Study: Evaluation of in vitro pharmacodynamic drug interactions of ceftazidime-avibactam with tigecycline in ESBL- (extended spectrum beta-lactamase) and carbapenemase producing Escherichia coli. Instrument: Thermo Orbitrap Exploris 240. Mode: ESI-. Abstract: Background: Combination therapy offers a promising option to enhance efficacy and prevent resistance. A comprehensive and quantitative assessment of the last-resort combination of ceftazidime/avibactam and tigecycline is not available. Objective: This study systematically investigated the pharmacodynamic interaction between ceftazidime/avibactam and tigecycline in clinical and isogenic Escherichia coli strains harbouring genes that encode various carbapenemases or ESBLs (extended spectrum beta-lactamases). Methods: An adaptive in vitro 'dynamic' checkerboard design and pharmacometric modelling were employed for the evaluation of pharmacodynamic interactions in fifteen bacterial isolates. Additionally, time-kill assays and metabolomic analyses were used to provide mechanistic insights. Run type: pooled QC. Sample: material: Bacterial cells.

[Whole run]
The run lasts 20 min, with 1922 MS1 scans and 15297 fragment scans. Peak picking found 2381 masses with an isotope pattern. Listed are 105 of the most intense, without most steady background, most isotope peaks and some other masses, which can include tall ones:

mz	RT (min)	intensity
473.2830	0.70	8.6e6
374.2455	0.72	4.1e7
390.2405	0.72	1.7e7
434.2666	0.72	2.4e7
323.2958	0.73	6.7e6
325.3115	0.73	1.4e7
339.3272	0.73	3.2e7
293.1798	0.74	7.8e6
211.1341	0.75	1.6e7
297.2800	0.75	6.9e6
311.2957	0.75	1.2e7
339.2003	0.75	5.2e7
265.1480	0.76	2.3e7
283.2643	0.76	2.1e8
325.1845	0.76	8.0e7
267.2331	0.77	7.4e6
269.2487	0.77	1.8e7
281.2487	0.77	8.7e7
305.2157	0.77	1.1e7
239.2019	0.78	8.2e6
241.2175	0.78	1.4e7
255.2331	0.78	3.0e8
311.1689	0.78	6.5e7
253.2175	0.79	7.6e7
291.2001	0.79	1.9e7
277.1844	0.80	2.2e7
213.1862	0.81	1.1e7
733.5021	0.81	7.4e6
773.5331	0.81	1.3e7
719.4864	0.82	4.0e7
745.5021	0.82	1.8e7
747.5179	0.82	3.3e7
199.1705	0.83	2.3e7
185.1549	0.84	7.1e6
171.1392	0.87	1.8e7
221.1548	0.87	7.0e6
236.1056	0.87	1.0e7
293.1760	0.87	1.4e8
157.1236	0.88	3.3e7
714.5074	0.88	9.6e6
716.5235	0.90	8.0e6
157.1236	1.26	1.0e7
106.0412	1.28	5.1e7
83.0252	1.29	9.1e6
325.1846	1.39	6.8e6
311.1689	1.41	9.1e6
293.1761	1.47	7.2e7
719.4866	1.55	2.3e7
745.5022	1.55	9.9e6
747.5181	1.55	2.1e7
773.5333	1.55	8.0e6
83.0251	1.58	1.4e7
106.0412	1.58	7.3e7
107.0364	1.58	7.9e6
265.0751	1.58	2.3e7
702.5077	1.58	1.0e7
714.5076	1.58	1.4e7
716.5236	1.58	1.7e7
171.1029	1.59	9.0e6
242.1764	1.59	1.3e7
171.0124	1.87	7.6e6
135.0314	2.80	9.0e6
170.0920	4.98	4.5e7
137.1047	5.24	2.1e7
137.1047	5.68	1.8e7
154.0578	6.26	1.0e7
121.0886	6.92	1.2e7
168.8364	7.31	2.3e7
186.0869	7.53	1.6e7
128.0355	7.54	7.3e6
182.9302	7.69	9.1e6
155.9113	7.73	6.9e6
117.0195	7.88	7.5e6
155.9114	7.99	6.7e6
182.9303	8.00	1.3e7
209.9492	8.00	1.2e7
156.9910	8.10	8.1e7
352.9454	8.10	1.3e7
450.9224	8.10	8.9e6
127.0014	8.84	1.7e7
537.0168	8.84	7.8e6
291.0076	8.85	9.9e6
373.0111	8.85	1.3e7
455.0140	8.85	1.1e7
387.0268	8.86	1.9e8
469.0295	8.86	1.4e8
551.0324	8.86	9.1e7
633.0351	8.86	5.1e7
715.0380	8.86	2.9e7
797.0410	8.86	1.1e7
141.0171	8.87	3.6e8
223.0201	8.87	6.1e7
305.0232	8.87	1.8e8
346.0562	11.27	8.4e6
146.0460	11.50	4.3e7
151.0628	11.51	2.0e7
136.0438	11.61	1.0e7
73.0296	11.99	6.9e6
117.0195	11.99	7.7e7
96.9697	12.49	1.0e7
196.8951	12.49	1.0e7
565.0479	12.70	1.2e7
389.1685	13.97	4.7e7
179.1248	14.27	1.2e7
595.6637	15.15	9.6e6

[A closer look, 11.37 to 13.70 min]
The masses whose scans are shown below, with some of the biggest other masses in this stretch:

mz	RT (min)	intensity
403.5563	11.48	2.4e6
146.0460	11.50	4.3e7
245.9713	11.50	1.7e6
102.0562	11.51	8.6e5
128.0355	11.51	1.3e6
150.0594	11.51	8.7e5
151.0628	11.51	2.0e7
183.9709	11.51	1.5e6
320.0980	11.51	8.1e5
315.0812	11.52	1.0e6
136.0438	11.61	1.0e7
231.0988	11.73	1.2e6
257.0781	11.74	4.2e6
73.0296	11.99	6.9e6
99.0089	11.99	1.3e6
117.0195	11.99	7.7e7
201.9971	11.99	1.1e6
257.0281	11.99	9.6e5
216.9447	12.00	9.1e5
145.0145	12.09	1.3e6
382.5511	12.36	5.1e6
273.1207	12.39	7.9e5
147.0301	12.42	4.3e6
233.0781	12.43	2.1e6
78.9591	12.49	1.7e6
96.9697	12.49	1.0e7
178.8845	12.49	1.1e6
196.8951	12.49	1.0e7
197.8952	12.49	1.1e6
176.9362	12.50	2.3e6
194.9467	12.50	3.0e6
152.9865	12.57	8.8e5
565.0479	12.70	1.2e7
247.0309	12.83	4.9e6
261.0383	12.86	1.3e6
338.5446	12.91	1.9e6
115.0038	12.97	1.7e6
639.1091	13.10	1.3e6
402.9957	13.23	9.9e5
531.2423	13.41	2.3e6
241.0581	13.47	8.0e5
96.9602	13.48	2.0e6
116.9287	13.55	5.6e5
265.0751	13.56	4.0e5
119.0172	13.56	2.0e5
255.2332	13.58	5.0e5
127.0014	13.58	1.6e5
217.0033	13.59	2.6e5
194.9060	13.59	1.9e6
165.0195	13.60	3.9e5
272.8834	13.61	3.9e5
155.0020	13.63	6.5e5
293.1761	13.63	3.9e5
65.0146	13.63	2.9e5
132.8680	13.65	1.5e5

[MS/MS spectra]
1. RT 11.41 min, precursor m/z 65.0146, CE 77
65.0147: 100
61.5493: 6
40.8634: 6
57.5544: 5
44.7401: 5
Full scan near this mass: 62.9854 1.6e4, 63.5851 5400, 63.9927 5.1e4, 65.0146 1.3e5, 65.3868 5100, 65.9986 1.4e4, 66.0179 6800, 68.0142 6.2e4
Composition C3HN2-; not identified further. This scan alone may not settle the call.

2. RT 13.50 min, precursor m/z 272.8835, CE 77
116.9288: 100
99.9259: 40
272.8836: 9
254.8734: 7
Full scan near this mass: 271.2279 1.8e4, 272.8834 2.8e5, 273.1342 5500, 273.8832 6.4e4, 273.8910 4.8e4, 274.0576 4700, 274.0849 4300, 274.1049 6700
Reads as inorganic or metal-containing ion. This scan alone may not settle the call.

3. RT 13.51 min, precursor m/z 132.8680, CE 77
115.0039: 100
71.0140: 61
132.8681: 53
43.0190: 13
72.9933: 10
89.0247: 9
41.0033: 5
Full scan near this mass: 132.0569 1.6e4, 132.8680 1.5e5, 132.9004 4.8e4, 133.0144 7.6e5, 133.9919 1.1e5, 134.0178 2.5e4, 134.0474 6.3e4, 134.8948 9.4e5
Formula: undetermined. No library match. The spectrum may be mixed.

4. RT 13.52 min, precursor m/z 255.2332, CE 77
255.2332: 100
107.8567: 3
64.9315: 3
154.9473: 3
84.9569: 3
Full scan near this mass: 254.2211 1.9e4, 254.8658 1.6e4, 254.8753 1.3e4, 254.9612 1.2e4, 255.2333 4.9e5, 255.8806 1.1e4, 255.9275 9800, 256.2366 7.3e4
Composition C16H31O2-; not identified further.

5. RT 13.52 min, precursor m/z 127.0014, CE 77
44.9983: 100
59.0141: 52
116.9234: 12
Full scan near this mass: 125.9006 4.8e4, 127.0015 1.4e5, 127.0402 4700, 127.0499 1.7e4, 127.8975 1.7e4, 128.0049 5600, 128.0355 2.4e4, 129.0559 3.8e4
Probably not a sample metabolite as such: salt cluster ion, C3H4O4Na-. This scan alone may not settle the call.

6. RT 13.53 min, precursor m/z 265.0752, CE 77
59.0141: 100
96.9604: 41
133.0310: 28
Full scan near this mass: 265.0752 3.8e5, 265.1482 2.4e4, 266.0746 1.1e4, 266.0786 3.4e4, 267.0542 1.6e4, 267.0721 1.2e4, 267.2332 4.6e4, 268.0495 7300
Ion formula probably C10H17O6S-. This scan alone may not settle the call.
Fragment ions: m/z 59.0141 C2H3O2-; m/z 96.9604 HO4S-

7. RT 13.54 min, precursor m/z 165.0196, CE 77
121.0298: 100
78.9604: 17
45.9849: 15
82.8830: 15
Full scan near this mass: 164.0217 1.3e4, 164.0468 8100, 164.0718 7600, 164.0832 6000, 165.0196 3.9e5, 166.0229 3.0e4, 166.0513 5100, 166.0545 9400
Likely formula C8H6O4 ([M-H]-, ion C8H5O4-).
Fragment ions: m/z 121.0298 C7H5O2- (CO2 lost)
Chance of each structure for C8H6O4 [M-H]-: 0.36 Terephthalic acid, O=C(O)c1ccc(C(=O)O)cc1; 0.64 other

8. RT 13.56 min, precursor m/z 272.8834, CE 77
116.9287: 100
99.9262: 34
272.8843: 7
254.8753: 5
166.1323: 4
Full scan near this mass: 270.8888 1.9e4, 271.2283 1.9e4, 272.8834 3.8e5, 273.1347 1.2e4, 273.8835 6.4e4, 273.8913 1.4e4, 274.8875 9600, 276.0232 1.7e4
Reads as inorganic or metal-containing ion. This scan alone may not settle the call.

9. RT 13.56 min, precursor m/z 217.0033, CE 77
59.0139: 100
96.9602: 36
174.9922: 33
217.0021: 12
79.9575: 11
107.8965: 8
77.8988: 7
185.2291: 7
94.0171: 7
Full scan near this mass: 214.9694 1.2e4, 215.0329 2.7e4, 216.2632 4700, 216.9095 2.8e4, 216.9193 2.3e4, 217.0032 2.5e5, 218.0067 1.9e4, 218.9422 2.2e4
Precursor loses C2H2O to 174.9922. Formula: undetermined. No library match.

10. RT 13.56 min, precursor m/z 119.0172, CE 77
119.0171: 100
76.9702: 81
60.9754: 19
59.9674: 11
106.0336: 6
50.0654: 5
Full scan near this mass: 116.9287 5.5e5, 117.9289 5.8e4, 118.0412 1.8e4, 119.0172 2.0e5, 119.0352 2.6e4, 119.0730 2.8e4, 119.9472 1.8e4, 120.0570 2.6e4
Ion formula probably C4H7O2S-.
Fragment ions: m/z 60.9754 CHOS- (C3H6O lost); m/z 76.9702 CHO2S- (C3H6 lost); m/z 119.0171 C4H7O2S- (precursor)

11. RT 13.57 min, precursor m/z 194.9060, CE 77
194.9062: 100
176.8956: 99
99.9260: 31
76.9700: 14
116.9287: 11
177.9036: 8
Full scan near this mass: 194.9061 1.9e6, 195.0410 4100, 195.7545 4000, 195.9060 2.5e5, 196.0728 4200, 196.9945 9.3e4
Reads as inorganic or metal-containing ion.

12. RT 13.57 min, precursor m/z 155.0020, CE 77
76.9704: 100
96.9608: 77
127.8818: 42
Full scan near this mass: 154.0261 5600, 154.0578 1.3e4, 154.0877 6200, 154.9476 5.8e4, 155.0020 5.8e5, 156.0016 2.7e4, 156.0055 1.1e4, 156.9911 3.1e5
Ion formula probably C3H7O5S-.
Fragment ions: m/z 76.9704 CHO2S- (C2H6O3 lost); m/z 96.9608 HO4S- (C3H6O lost)
Chance of each structure for C3H8O5S [M-H]-: 0.08 2-hydroxypropan-2-yl hydrogen sulfate, CC(C)(O)OS(=O)(=O)O; 0.05 1-(trioxidanylperoxysulfanyl)propane, CCCSOOOOO; 0.87 other

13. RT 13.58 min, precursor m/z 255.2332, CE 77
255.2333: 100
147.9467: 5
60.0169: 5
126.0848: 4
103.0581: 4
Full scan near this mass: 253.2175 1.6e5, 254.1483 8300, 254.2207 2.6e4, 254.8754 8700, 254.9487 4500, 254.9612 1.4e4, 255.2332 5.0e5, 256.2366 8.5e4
Composition C16H31O2-; not identified further.

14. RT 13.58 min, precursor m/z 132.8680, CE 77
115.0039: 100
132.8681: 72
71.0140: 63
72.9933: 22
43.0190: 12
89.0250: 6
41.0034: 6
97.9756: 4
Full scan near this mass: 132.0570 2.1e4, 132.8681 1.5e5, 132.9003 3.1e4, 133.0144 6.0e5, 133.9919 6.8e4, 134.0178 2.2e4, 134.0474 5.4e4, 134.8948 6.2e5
Formula: undetermined. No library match. The spectrum may be mixed.

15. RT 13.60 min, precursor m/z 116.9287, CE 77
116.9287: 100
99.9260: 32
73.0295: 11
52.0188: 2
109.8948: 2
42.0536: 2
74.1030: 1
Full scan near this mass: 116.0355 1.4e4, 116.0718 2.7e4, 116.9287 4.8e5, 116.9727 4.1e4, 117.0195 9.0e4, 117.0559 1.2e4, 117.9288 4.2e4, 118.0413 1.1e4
Formula: undetermined. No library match.

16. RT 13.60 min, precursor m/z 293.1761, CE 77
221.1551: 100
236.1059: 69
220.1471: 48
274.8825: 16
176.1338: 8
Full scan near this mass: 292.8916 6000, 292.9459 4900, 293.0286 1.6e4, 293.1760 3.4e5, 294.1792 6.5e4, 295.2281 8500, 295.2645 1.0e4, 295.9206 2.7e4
Tentative formulas, best first: C17H25O4- 0.88. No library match.

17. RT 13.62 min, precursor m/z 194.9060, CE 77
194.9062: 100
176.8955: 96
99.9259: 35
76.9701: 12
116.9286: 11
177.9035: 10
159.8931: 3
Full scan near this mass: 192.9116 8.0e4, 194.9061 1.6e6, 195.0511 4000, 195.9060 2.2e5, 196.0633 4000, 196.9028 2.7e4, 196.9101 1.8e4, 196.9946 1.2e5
Reads as inorganic or metal-containing ion.

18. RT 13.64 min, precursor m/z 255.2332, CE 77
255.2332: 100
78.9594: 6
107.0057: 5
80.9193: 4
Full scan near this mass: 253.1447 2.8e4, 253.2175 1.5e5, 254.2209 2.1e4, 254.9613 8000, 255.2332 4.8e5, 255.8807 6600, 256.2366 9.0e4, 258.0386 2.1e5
Ion formula probably C16H31O2-.

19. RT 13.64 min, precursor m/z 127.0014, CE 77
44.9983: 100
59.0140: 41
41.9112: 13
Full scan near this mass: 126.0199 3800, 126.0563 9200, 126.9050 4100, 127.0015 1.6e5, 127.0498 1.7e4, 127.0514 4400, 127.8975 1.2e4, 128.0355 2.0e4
Probably not a sample metabolite as such: salt cluster ion, C3H4O4Na-. This scan alone may not settle the call.

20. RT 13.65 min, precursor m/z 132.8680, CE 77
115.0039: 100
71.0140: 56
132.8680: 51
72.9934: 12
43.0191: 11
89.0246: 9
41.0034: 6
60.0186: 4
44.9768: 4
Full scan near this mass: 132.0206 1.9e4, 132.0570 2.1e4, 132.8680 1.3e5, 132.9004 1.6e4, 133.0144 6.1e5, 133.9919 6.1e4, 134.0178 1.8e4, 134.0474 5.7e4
Formula: undetermined. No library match. The spectrum may be mixed.

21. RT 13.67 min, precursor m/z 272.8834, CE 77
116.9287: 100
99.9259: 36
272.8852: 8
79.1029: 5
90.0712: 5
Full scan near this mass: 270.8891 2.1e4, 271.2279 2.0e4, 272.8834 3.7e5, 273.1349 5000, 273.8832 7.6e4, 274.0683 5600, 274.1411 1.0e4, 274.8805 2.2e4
Reads as inorganic or metal-containing ion.

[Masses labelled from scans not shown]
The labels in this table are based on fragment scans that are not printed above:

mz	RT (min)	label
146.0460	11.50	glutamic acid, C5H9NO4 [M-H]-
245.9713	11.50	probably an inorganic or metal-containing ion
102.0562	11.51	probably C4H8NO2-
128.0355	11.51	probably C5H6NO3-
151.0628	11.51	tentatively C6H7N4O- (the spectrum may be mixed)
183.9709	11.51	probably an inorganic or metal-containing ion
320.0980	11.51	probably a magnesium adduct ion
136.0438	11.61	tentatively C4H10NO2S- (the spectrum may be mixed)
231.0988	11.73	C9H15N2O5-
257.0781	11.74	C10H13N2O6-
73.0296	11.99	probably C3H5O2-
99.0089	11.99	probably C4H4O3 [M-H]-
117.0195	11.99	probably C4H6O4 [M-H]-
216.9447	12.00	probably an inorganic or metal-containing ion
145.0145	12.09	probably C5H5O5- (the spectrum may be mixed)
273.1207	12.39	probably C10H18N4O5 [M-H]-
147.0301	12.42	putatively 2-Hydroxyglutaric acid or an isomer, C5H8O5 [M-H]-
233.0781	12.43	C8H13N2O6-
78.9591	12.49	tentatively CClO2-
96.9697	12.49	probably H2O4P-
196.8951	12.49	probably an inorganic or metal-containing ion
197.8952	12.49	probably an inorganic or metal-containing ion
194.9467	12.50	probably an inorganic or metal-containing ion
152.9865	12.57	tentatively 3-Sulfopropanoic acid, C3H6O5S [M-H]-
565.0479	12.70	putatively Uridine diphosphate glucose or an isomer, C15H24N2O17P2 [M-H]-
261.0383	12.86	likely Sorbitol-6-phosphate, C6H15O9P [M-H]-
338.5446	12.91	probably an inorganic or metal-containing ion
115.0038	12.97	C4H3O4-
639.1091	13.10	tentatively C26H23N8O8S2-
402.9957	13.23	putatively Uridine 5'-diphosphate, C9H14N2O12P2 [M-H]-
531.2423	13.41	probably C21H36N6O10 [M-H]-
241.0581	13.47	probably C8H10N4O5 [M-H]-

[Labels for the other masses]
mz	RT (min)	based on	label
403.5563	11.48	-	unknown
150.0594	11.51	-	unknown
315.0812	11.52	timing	probably [2M+Na-2H]- of the molecule that gives 146.0460 (glutamic acid)
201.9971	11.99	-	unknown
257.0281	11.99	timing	probably [2M+Na-2H]- of the molecule that gives 117.0195 (C4H6O4)
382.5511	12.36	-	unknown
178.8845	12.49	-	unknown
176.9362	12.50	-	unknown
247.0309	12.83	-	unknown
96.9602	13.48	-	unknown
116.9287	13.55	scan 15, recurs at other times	unknown (perhaps background, or a peak's tail)
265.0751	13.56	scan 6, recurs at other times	tentatively C10H17O6S- (perhaps background, or a peak's tail)
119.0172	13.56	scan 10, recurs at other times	tentatively C4H7O2S- (perhaps background, or a peak's tail)
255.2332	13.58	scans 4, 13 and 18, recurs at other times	probably C16H31O2- (perhaps background, or a peak's tail)
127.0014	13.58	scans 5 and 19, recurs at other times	probably a salt cluster ion (perhaps background, or a peak's tail)
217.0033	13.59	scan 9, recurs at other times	unknown (perhaps background, or a peak's tail)
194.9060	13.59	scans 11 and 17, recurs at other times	probably an inorganic or metal-containing ion (perhaps background, or a peak's tail)
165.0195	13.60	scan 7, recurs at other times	probably C8H6O4 [M-H]- (perhaps background, or a peak's tail)
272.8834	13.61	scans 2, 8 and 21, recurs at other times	probably an inorganic or metal-containing ion (perhaps background, or a peak's tail)
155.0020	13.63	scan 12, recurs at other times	tentatively C3H7O5S- (perhaps background, or a peak's tail)
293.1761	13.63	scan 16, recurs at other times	unknown (perhaps background, or a peak's tail)
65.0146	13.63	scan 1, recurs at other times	probably C3HN2- (perhaps background, or a peak's tail)
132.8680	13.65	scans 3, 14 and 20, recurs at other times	unknown (perhaps background, or a peak's tail)

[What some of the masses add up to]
- At 11.50 min, 2 masses probably come from one molecule, glutamic acid (C5H9NO4): 146.0460 [M-H]- and 315.0812 [2M+Na-2H]-.
- At 11.99 min, 2 masses probably come from one molecule, C4H6O4: 117.0195 [M-H]- and 257.0281 [2M+Na-2H]-.